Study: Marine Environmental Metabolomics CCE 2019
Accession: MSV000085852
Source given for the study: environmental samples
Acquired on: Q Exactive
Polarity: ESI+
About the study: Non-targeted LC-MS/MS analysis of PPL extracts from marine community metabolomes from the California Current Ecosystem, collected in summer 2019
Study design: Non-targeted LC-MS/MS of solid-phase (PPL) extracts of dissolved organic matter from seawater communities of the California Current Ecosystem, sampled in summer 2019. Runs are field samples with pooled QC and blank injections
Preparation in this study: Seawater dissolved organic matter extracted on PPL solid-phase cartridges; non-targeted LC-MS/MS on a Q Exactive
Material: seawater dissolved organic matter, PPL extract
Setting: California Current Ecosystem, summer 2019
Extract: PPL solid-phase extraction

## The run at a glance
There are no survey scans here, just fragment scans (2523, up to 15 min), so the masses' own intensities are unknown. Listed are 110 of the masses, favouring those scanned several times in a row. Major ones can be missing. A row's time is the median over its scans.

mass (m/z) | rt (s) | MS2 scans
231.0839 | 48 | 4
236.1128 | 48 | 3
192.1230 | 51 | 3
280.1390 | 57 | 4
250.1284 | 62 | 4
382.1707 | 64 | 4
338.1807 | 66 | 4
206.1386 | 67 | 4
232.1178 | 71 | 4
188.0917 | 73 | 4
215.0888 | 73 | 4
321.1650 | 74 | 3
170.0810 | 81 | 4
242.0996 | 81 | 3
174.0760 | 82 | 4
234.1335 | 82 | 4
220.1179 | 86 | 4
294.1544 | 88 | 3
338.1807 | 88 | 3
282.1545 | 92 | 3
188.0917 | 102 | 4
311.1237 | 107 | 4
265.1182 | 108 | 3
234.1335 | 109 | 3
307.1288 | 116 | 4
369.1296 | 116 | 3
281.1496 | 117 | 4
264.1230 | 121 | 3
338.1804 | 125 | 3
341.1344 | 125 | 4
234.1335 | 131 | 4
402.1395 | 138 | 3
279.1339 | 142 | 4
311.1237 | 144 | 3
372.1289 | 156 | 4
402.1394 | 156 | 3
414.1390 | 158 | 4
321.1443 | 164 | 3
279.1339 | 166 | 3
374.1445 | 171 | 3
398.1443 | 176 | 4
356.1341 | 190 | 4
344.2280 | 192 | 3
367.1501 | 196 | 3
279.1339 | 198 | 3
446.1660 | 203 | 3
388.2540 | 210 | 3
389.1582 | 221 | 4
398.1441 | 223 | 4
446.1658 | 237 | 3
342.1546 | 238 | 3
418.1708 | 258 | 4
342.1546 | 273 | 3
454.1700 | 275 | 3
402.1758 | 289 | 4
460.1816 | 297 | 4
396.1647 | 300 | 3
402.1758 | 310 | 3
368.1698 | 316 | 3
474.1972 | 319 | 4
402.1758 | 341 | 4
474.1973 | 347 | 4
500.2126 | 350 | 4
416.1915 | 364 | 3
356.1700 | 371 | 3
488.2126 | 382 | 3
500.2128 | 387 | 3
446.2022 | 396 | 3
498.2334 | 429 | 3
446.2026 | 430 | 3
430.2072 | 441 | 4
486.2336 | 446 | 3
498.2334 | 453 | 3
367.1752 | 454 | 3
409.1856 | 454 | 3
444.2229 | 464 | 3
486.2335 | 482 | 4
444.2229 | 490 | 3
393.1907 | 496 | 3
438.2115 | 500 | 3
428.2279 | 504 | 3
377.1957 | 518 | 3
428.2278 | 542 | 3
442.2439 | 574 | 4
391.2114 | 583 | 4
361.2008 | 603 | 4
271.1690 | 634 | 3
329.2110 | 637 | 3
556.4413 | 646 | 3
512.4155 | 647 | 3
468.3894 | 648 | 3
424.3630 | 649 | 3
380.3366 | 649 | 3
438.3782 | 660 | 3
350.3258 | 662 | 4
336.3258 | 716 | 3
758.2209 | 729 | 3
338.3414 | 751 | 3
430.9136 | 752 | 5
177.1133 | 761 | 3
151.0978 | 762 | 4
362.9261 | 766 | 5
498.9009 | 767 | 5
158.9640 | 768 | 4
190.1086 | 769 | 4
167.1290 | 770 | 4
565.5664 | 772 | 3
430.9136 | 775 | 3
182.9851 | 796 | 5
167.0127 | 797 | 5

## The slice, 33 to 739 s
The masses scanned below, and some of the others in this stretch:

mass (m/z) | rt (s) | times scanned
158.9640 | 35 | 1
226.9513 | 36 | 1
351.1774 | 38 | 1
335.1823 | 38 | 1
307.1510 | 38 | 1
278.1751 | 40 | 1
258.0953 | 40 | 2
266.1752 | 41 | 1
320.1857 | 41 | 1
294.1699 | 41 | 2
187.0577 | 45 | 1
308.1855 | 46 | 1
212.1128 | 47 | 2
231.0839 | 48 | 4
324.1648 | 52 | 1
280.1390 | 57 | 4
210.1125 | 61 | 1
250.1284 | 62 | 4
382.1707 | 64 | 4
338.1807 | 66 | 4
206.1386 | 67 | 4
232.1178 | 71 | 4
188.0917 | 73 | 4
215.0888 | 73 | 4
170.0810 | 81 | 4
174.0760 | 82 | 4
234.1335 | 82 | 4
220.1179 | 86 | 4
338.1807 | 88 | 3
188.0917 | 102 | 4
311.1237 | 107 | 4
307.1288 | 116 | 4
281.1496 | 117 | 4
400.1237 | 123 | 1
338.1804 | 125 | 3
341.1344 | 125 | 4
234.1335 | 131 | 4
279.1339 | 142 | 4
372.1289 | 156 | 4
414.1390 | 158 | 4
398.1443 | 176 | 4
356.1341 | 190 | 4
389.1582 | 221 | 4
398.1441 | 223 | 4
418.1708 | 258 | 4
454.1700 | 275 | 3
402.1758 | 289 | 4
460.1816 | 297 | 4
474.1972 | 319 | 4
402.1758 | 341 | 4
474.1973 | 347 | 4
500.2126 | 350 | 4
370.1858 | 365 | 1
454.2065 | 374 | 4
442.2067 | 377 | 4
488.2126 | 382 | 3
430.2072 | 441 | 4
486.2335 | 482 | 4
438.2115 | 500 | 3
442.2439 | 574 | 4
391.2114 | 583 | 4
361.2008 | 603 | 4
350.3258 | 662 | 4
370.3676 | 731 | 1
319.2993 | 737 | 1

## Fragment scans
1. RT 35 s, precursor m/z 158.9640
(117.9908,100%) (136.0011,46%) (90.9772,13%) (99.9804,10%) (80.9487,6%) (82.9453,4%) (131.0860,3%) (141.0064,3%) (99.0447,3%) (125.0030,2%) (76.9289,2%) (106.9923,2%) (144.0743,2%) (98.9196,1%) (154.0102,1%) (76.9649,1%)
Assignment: Reads as salt cluster ion. A better scan would help confirm this. Estimated probability 0.78.

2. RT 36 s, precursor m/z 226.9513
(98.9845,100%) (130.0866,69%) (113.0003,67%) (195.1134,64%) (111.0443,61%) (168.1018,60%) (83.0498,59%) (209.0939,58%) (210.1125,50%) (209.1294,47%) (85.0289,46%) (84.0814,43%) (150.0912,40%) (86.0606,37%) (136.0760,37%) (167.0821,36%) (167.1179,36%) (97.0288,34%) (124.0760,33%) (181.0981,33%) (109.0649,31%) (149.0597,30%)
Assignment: No formula scored well. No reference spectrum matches.

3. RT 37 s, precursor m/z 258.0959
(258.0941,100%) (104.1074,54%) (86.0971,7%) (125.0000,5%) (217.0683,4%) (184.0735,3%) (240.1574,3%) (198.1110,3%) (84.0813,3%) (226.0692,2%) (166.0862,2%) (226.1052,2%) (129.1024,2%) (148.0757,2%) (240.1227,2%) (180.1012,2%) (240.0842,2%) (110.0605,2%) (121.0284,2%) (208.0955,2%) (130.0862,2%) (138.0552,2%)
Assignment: Low-mass fragments fit 104.1074 C5H14NO+, 86.0971 C5H12N+. No formula scored well. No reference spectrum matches.

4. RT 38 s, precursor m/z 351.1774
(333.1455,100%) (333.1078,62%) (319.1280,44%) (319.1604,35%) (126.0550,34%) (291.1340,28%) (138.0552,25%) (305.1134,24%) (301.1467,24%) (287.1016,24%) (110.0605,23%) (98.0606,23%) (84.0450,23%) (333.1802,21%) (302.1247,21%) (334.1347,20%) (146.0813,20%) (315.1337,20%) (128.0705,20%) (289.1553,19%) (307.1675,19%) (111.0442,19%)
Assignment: Low-mass fragments fit 146.0813 C6H12NO3+, 138.0552 C7H8NO2+, 126.0550 C6H8NO2+, 111.0442 C6H7O2+, 110.0605 C6H8NO+, 98.0606 C5H8NO+, 84.0450 C4H6NO+. No formula scored well. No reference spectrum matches.

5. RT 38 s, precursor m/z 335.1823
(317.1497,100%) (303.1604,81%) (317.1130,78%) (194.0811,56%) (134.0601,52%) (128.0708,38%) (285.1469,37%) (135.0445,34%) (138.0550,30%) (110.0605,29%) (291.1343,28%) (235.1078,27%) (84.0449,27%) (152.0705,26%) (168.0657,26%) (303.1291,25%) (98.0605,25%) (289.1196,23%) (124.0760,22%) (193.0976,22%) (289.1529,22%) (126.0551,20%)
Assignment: Low-mass fragments fit 128.0708 C6H10NO2+, 126.0551 C6H8NO2+, 124.0760 C7H10NO+, 110.0605 C6H8NO+, 98.0605 C5H8NO+, 84.0449 C4H6NO+. No formula scored well. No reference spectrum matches.

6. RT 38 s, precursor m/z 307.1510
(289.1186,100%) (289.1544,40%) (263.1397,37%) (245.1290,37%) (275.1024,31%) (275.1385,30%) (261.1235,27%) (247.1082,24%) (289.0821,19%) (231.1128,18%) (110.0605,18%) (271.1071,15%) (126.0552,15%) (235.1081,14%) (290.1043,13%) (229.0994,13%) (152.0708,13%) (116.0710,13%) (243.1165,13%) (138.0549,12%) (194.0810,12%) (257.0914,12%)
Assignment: Tentative composition C12H23N2O7+. This spectrum alone may not be enough to confirm it.

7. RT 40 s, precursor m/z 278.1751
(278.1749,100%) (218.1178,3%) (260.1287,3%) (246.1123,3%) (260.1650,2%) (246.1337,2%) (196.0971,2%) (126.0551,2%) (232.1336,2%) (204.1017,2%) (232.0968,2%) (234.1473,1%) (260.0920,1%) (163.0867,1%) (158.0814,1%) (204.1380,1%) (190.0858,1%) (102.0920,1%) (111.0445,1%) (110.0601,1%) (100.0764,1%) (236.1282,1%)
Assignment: Tentative composition C16H24NO3+. Estimated probability 0.89.
Peak assignments: 100.0764: C5H10NO+ | 102.0920: C5H12NO+ | 110.0601: C6H8NO+ | 111.0445: C6H7O2+ | 126.0551: C6H8NO2+ | 158.0814: C7H12NO3+ | 196.0971: C10H14NO3+ (loss of C6H10) | 204.1017: C12H14NO2+ (loss of C4H10O) | 218.1178: C13H16NO2+ (loss of C3H8O) | 232.1336: C14H18NO2+ (loss of C2H6O) | 236.1282: C13H18NO3+ (loss of C3H6) | 260.1650: C16H22NO2+ (loss of H2O) | 278.1749: C16H24NO3+ (precursor)

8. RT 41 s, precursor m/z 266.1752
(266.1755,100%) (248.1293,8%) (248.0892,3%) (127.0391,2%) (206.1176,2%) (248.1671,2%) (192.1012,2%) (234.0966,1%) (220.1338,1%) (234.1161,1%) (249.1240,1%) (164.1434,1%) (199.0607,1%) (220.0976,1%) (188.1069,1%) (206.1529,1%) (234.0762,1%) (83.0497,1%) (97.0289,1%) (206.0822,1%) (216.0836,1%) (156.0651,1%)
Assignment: Tentative composition C15H24NO3+.

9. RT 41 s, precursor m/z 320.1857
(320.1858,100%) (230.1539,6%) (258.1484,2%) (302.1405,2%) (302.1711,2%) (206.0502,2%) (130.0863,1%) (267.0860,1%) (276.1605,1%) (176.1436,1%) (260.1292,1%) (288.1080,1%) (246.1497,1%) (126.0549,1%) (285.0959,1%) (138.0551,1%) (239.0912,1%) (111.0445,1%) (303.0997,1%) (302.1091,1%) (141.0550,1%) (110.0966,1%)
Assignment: Tentative composition C18H26NO4+. Estimated probability 0.67.
Peak assignments: 110.0966: C7H12N+ | 111.0445: C6H7O2+ | 126.0549: C6H8NO2+ | 130.0863: C6H12NO2+ | 138.0551: C7H8NO2+ | 141.0550: C7H9O3+ | 176.1436: C12H18N+ | 230.1539: C15H20NO+ (loss of C3H6O3) | 246.1497: C15H20NO2+ (loss of C3H6O2) | 260.1292: C15H18NO3+ (loss of C3H8O) | 276.1605: C16H22NO3+ (loss of C2H4O) | 320.1858: C18H26NO4+ (precursor)

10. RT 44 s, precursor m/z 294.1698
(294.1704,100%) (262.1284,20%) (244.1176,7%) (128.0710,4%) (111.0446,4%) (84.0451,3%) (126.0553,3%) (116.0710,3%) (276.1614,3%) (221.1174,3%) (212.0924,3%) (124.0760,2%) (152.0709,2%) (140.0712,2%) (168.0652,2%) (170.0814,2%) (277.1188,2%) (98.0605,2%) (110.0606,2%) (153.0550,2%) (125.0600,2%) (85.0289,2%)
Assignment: Tentative composition C16H24NO4+. Estimated probability 0.75.
Peak assignments: 84.0451: C4H6NO+ | 85.0289: C4H5O2+ | 98.0605: C5H8NO+ | 110.0606: C6H8NO+ | 111.0446: C6H7O2+ | 116.0710: C5H10NO2+ | 124.0760: C7H10NO+ | 125.0600: C7H9O2+ | 126.0553: C6H8NO2+ | 128.0710: C6H10NO2+ | 140.0712: C7H10NO2+ | 152.0709: C8H10NO2+ | 153.0550: C8H9O3+ | 168.0652: C8H10NO3+ | 170.0814: C8H12NO3+ | 212.0924: C10H14NO4+ (loss of C6H10) | 221.1174: C13H17O3+ (loss of C3H7NO) | 276.1614: C16H22NO3+ (loss of H2O) | 294.1704: C16H24NO4+ (precursor)

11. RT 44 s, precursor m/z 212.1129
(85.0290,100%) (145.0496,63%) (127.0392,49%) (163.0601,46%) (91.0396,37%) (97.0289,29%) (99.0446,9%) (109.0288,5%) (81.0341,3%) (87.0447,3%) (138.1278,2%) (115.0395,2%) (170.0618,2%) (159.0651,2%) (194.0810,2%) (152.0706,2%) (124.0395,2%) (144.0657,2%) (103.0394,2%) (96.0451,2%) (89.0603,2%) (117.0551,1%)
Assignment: [M+NH4]+ of C7H14O6; a weak lead is Methyl beta-galactoside, COC1OC(CO)C(O)C(O)C1O or something close to it. Estimated probability 0.51. Likely class: Organooxygen compounds.
Peak assignments: 85.0290: C4H5O2+ | 91.0396: C3H7O3+ | 97.0289: C5H5O2+ | 99.0446: C5H7O2+ | 109.0288: C6H5O2+ | 127.0392: C6H7O3+ | 145.0496: C6H9O4+ | 163.0601: C6H11O5+

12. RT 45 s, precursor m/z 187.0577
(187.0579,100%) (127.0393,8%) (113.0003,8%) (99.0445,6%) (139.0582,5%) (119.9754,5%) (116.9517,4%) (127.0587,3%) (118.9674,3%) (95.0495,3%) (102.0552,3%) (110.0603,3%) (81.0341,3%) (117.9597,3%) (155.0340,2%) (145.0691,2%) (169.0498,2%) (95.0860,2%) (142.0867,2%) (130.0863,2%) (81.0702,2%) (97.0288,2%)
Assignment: Tentative composition C6H12NaO5+. A better scan would help confirm this.

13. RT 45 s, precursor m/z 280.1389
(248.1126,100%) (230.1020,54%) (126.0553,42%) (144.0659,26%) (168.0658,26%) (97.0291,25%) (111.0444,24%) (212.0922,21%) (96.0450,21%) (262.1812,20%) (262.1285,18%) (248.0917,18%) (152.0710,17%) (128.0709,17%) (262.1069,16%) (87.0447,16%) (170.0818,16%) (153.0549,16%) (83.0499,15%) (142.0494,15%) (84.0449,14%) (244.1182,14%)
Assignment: Ion C11H22NO7+, likely [M+H]+ of C11H21NO7; structure open. Estimated probability 0.93. Likely class: Organooxygen compounds.
Peak assignments: 83.0499: C5H7O+ | 84.0449: C4H6NO+ | 87.0447: C4H7O2+ | 96.0450: C5H6NO+ | 97.0291: C5H5O2+ | 111.0444: C6H7O2+ | 126.0553: C6H8NO2+ | 128.0709: C6H10NO2+ | 142.0494: C6H8NO3+ | 144.0659: C6H10NO3+ | 152.0710: C8H10NO2+ | 153.0549: C8H9O3+ | 168.0658: C8H10NO3+ | 170.0818: C8H12NO3+ | 212.0922: C10H14NO4+ | 244.1182: C11H18NO5+ (loss of 2 H2O) | 262.1285: C11H20NO6+ (loss of H2O)

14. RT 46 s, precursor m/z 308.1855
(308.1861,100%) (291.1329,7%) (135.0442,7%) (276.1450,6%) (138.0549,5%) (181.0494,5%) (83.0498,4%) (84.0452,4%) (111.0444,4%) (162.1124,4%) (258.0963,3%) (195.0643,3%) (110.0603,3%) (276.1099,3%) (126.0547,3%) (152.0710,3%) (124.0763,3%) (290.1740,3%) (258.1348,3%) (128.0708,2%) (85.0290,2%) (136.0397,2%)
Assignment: Tentative composition C17H26NO4+. A better scan would help confirm this. Estimated probability 0.80.
Peak assignments: 83.0498: C5H7O+ | 84.0452: C4H6NO+ | 85.0290: C4H5O2+ | 110.0603: C6H8NO+ | 111.0444: C6H7O2+ | 124.0763: C7H10NO+ | 126.0547: C6H8NO2+ | 128.0708: C6H10NO2+ | 135.0442: C8H7O2+ | 136.0397: C7H6NO2+ | 138.0549: C7H8NO2+ | 152.0710: C8H10NO2+ | 162.1124: C7H16NO3+ | 181.0494: C9H9O4+ | 308.1861: C17H26NO4+ (precursor)

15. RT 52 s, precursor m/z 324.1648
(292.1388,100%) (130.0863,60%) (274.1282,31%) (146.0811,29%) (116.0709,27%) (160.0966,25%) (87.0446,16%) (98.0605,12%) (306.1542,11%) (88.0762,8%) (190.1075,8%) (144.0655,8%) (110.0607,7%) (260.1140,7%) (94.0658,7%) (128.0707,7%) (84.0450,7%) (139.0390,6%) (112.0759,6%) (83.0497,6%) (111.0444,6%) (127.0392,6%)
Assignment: Mass differences fit CH4O to 292.1388. Low-mass fragments fit 146.0811 C6H12NO3+, 144.0655 C6H10NO3+, 130.0863 C6H12NO2+, 128.0707 C6H10NO2+, 127.0392 C6H7O3+, 116.0709 C5H10NO2+, 112.0759 C6H10NO+, 111.0444 C6H7O2+, 110.0607 C6H8NO+, 98.0605 C5H8NO+, 94.0658 C6H8N+, 88.0762 C4H10NO+, 87.0446 C4H7O2+, 84.0450 C4H6NO+, 83.0497 C5H7O+. No formula scored well. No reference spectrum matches.

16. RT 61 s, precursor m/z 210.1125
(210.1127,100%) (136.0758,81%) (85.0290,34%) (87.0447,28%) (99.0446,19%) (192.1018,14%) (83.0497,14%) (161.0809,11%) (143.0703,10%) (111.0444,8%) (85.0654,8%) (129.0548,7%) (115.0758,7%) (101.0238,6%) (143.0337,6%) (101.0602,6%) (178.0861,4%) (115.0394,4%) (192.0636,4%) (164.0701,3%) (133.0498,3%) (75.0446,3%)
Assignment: Ion formula C11H16NO3+; adduct and structure open. Estimated probability 1.00.
Peak assignments: 75.0446: C3H7O2+ | 83.0497: C5H7O+ | 85.0290: C4H5O2+ | 85.0654: C5H9O+ | 87.0447: C4H7O2+ | 99.0446: C5H7O2+ | 101.0238: C4H5O3+ | 101.0602: C5H9O2+ | 111.0444: C6H7O2+ (loss of C5H9NO) | 115.0394: C5H7O3+ (loss of C6H9N) | 115.0758: C6H11O2+ (loss of C5H5NO) | 129.0548: C6H9O3+ (loss of C5H7N) | 136.0758: C8H10NO+ (loss of C3H6O2) | 143.0703: C7H11O3+ (loss of C4H5N) | 178.0861: C10H12NO2+ (loss of CH4O) | 192.1018: C11H14NO2+ (loss of H2O) | 210.1127: C11H16NO3+ (precursor)

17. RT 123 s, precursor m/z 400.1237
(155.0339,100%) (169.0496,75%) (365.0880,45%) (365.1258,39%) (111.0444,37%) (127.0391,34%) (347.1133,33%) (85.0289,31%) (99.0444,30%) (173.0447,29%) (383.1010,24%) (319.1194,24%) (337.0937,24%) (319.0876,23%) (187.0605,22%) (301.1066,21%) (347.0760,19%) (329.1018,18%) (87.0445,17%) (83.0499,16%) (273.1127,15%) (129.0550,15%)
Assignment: Tentative composition C17H22NO10+. Estimated probability 0.76.
Peak assignments: 83.0499: C5H7O+ | 85.0289: C4H5O2+ | 87.0445: C4H7O2+ | 99.0444: C5H7O2+ | 111.0444: C6H7O2+ | 127.0391: C6H7O3+ | 129.0550: C6H9O3+ | 155.0339: C7H7O4+ | 169.0496: C8H9O4+ | 173.0447: C7H9O5+ | 187.0605: C8H11O5+ | 273.1127: C16H17O4+ | 337.0937: C16H17O8+ (loss of CH5NO2) | 347.0760: C17H15O8+ (loss of 2 H2O + NH3) | 365.0880: C17H17O9+ (loss of H2O + NH3)

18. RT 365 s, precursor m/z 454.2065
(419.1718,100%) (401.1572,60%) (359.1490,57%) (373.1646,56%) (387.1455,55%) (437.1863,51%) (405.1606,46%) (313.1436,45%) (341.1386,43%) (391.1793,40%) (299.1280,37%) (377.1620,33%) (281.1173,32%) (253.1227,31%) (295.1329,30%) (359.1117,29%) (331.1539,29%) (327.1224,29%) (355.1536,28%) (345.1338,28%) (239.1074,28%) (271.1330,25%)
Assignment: Ion C22H32NO9+, likely [M+NH4]+ of C22H28O9; structure open. Estimated probability 0.97.
Peak assignments: 239.1074: C16H15O2+ | 271.1330: C17H19O3+ | 295.1329: C19H19O3+ | 313.1436: C19H21O4+ | 331.1539: C19H23O5+ | 341.1386: C20H21O5+ | 345.1338: C19H21O6+ | 359.1490: C20H23O6+ | 373.1646: C21H25O6+ | 377.1620: C20H25O7+ (loss of C2H7NO2) | 387.1455: C21H23O7+ | 419.1718: C22H27O8+ (loss of H2O + NH3)

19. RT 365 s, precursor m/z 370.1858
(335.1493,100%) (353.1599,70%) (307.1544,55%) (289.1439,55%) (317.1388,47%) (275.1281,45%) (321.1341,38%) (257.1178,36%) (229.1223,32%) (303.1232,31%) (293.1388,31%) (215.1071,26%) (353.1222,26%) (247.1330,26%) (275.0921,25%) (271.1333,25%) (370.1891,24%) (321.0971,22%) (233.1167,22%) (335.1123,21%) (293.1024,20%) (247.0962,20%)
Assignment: Ion C18H28NO7+, likely [M+NH4]+ of C18H24O7; structure open. Estimated probability 0.96.
Peak assignments: 229.1223: C15H17O2+ | 247.1330: C15H19O3+ | 257.1178: C16H17O3+ | 271.1333: C17H19O3+ | 275.0921: C15H15O5+ | 275.1281: C16H19O4+ | 289.1439: C17H21O4+ | 293.1024: C15H17O6+ | 293.1388: C16H21O5+ (loss of C2H7NO2) | 303.1232: C17H19O5+ | 307.1544: C17H23O5+ (loss of CH5NO2) | 317.1388: C18H21O5+ (loss of 2 H2O + NH3) | 321.1341: C17H21O6+ | 335.1493: C18H23O6+ (loss of H2O + NH3) | 353.1599: C18H25O7+ (loss of NH3) | 370.1891: C18H28NO7+ (precursor)

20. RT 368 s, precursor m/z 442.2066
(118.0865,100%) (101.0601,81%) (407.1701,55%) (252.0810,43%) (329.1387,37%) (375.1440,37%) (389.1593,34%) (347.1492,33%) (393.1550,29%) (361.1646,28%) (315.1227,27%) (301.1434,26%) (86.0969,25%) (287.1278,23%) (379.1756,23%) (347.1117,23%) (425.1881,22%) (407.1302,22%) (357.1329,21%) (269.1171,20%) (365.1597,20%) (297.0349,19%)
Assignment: Ion formula C21H32NO9+; adduct and structure open. Estimated probability 0.98.
Peak assignments: 101.0601: C5H9O2+ | 301.1434: C18H21O4+ | 315.1227: C18H19O5+ | 329.1387: C19H21O5+ | 347.1492: C19H23O6+ | 361.1646: C20H25O6+ | 365.1597: C19H25O7+ (loss of C2H7NO2) | 375.1440: C20H23O7+ | 379.1756: C20H27O7+ (loss of CH5NO2) | 393.1550: C20H25O8+ | 407.1701: C21H27O8+ (loss of H2O + NH3)

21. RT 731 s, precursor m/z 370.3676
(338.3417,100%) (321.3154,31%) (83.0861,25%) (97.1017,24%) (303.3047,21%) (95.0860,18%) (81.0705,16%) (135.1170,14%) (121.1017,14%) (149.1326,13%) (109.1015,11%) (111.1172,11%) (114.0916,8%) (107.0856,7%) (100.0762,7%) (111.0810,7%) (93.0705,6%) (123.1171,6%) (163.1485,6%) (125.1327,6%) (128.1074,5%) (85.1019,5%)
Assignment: Ion C23H48NO2+, likely [M+H]+ of C23H47NO2; structure open. Estimated probability 0.84.
Peak assignments: 81.0705: C6H9+ | 83.0861: C6H11+ | 85.1019: C6H13+ | 93.0705: C7H9+ | 95.0860: C7H11+ | 97.1017: C7H13+ | 100.0762: C5H10NO+ | 107.0856: C8H11+ | 109.1015: C8H13+ | 111.0810: C7H11O+ | 111.1172: C8H15+ | 114.0916: C6H12NO+ | 121.1017: C9H13+ | 123.1171: C9H15+ | 125.1327: C9H17+ | 128.1074: C7H14NO+ | 135.1170: C10H15+ | 149.1326: C11H17+ | 163.1485: C12H19+ | 303.3047: C22H39+ | 321.3154: C22H41O+ | 338.3417: C22H44NO+ (loss of CH4O)

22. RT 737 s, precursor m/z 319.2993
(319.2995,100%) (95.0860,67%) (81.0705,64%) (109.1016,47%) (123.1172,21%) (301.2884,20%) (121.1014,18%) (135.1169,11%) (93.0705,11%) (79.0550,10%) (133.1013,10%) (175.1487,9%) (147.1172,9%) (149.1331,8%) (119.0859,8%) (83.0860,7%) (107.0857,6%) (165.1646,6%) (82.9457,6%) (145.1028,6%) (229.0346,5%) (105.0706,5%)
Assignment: Ion formula C22H39O+; adduct and structure open. Estimated probability 1.00.
Peak assignments: 79.0550: C6H7+ | 81.0705: C6H9+ | 83.0860: C6H11+ | 93.0705: C7H9+ | 95.0860: C7H11+ | 105.0706: C8H9+ | 107.0857: C8H11+ | 109.1016: C8H13+ | 119.0859: C9H11+ | 121.1014: C9H13+ | 123.1172: C9H15+ | 133.1013: C10H13+ | 135.1169: C10H15+ | 147.1172: C11H15+ | 149.1331: C11H17+ | 165.1646: C12H21+ | 175.1487: C13H19+ | 319.2995: C22H39O+ (precursor)

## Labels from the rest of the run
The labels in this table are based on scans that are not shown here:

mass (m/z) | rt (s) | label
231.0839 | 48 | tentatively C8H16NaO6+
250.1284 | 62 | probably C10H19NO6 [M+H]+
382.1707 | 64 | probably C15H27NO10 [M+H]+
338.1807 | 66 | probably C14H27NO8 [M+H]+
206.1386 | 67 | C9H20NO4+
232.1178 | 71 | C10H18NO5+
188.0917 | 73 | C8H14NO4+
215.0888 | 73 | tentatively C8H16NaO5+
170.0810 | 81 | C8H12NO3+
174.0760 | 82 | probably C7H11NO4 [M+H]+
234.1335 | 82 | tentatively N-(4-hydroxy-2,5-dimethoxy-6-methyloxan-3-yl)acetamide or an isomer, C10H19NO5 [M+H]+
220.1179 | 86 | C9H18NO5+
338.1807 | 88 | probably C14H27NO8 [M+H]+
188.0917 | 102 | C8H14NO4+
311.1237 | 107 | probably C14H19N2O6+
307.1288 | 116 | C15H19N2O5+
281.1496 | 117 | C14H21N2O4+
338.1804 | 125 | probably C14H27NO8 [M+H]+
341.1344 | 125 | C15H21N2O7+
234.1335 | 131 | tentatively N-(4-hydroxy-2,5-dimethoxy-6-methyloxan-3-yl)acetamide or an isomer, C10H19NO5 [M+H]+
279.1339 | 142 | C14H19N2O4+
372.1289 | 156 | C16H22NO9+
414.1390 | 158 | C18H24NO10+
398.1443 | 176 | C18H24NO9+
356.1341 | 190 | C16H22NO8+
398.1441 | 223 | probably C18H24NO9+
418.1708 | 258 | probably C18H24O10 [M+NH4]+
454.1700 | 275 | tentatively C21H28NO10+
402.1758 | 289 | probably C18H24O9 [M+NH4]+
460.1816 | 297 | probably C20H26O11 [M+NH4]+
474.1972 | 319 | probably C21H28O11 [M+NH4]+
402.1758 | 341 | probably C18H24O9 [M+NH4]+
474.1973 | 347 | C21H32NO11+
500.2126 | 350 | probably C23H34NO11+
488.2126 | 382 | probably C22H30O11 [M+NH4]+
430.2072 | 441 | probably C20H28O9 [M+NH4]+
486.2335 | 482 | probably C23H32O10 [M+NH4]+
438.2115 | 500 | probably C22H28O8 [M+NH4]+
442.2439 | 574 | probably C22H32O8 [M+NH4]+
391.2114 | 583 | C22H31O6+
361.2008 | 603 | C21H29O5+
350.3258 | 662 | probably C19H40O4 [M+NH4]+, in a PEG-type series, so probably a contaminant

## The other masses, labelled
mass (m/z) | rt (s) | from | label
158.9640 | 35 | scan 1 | probably a salt cluster ion
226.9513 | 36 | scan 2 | not assigned
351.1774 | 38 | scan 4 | not assigned
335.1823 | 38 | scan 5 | not assigned
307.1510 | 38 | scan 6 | tentatively C12H23N2O7+
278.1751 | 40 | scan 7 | tentatively C16H24NO3+
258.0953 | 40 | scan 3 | not assigned
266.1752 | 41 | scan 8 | tentatively C15H24NO3+
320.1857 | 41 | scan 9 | tentatively C18H26NO4+
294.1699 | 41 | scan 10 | tentatively C16H24NO4+
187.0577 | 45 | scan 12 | tentatively C6H12NaO5+
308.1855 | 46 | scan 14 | tentatively C17H26NO4+
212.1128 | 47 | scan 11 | tentatively Methyl beta-galactoside or an isomer, C7H14O6 [M+NH4]+
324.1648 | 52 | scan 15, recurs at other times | not assigned (perhaps background, or a peak's tail)
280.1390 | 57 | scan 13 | probably C11H21NO7 [M+H]+
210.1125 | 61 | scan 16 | C11H16NO3+
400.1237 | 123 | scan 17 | tentatively C17H22NO10+
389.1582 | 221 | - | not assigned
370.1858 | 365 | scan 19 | probably C18H24O7 [M+NH4]+
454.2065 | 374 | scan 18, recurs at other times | probably C22H28O9 [M+NH4]+ (perhaps background, or a peak's tail)
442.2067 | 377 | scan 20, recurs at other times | C21H32NO9+ (perhaps background, or a peak's tail)
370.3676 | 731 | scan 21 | probably C23H47NO2 [M+H]+
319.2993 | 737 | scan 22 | C22H39O+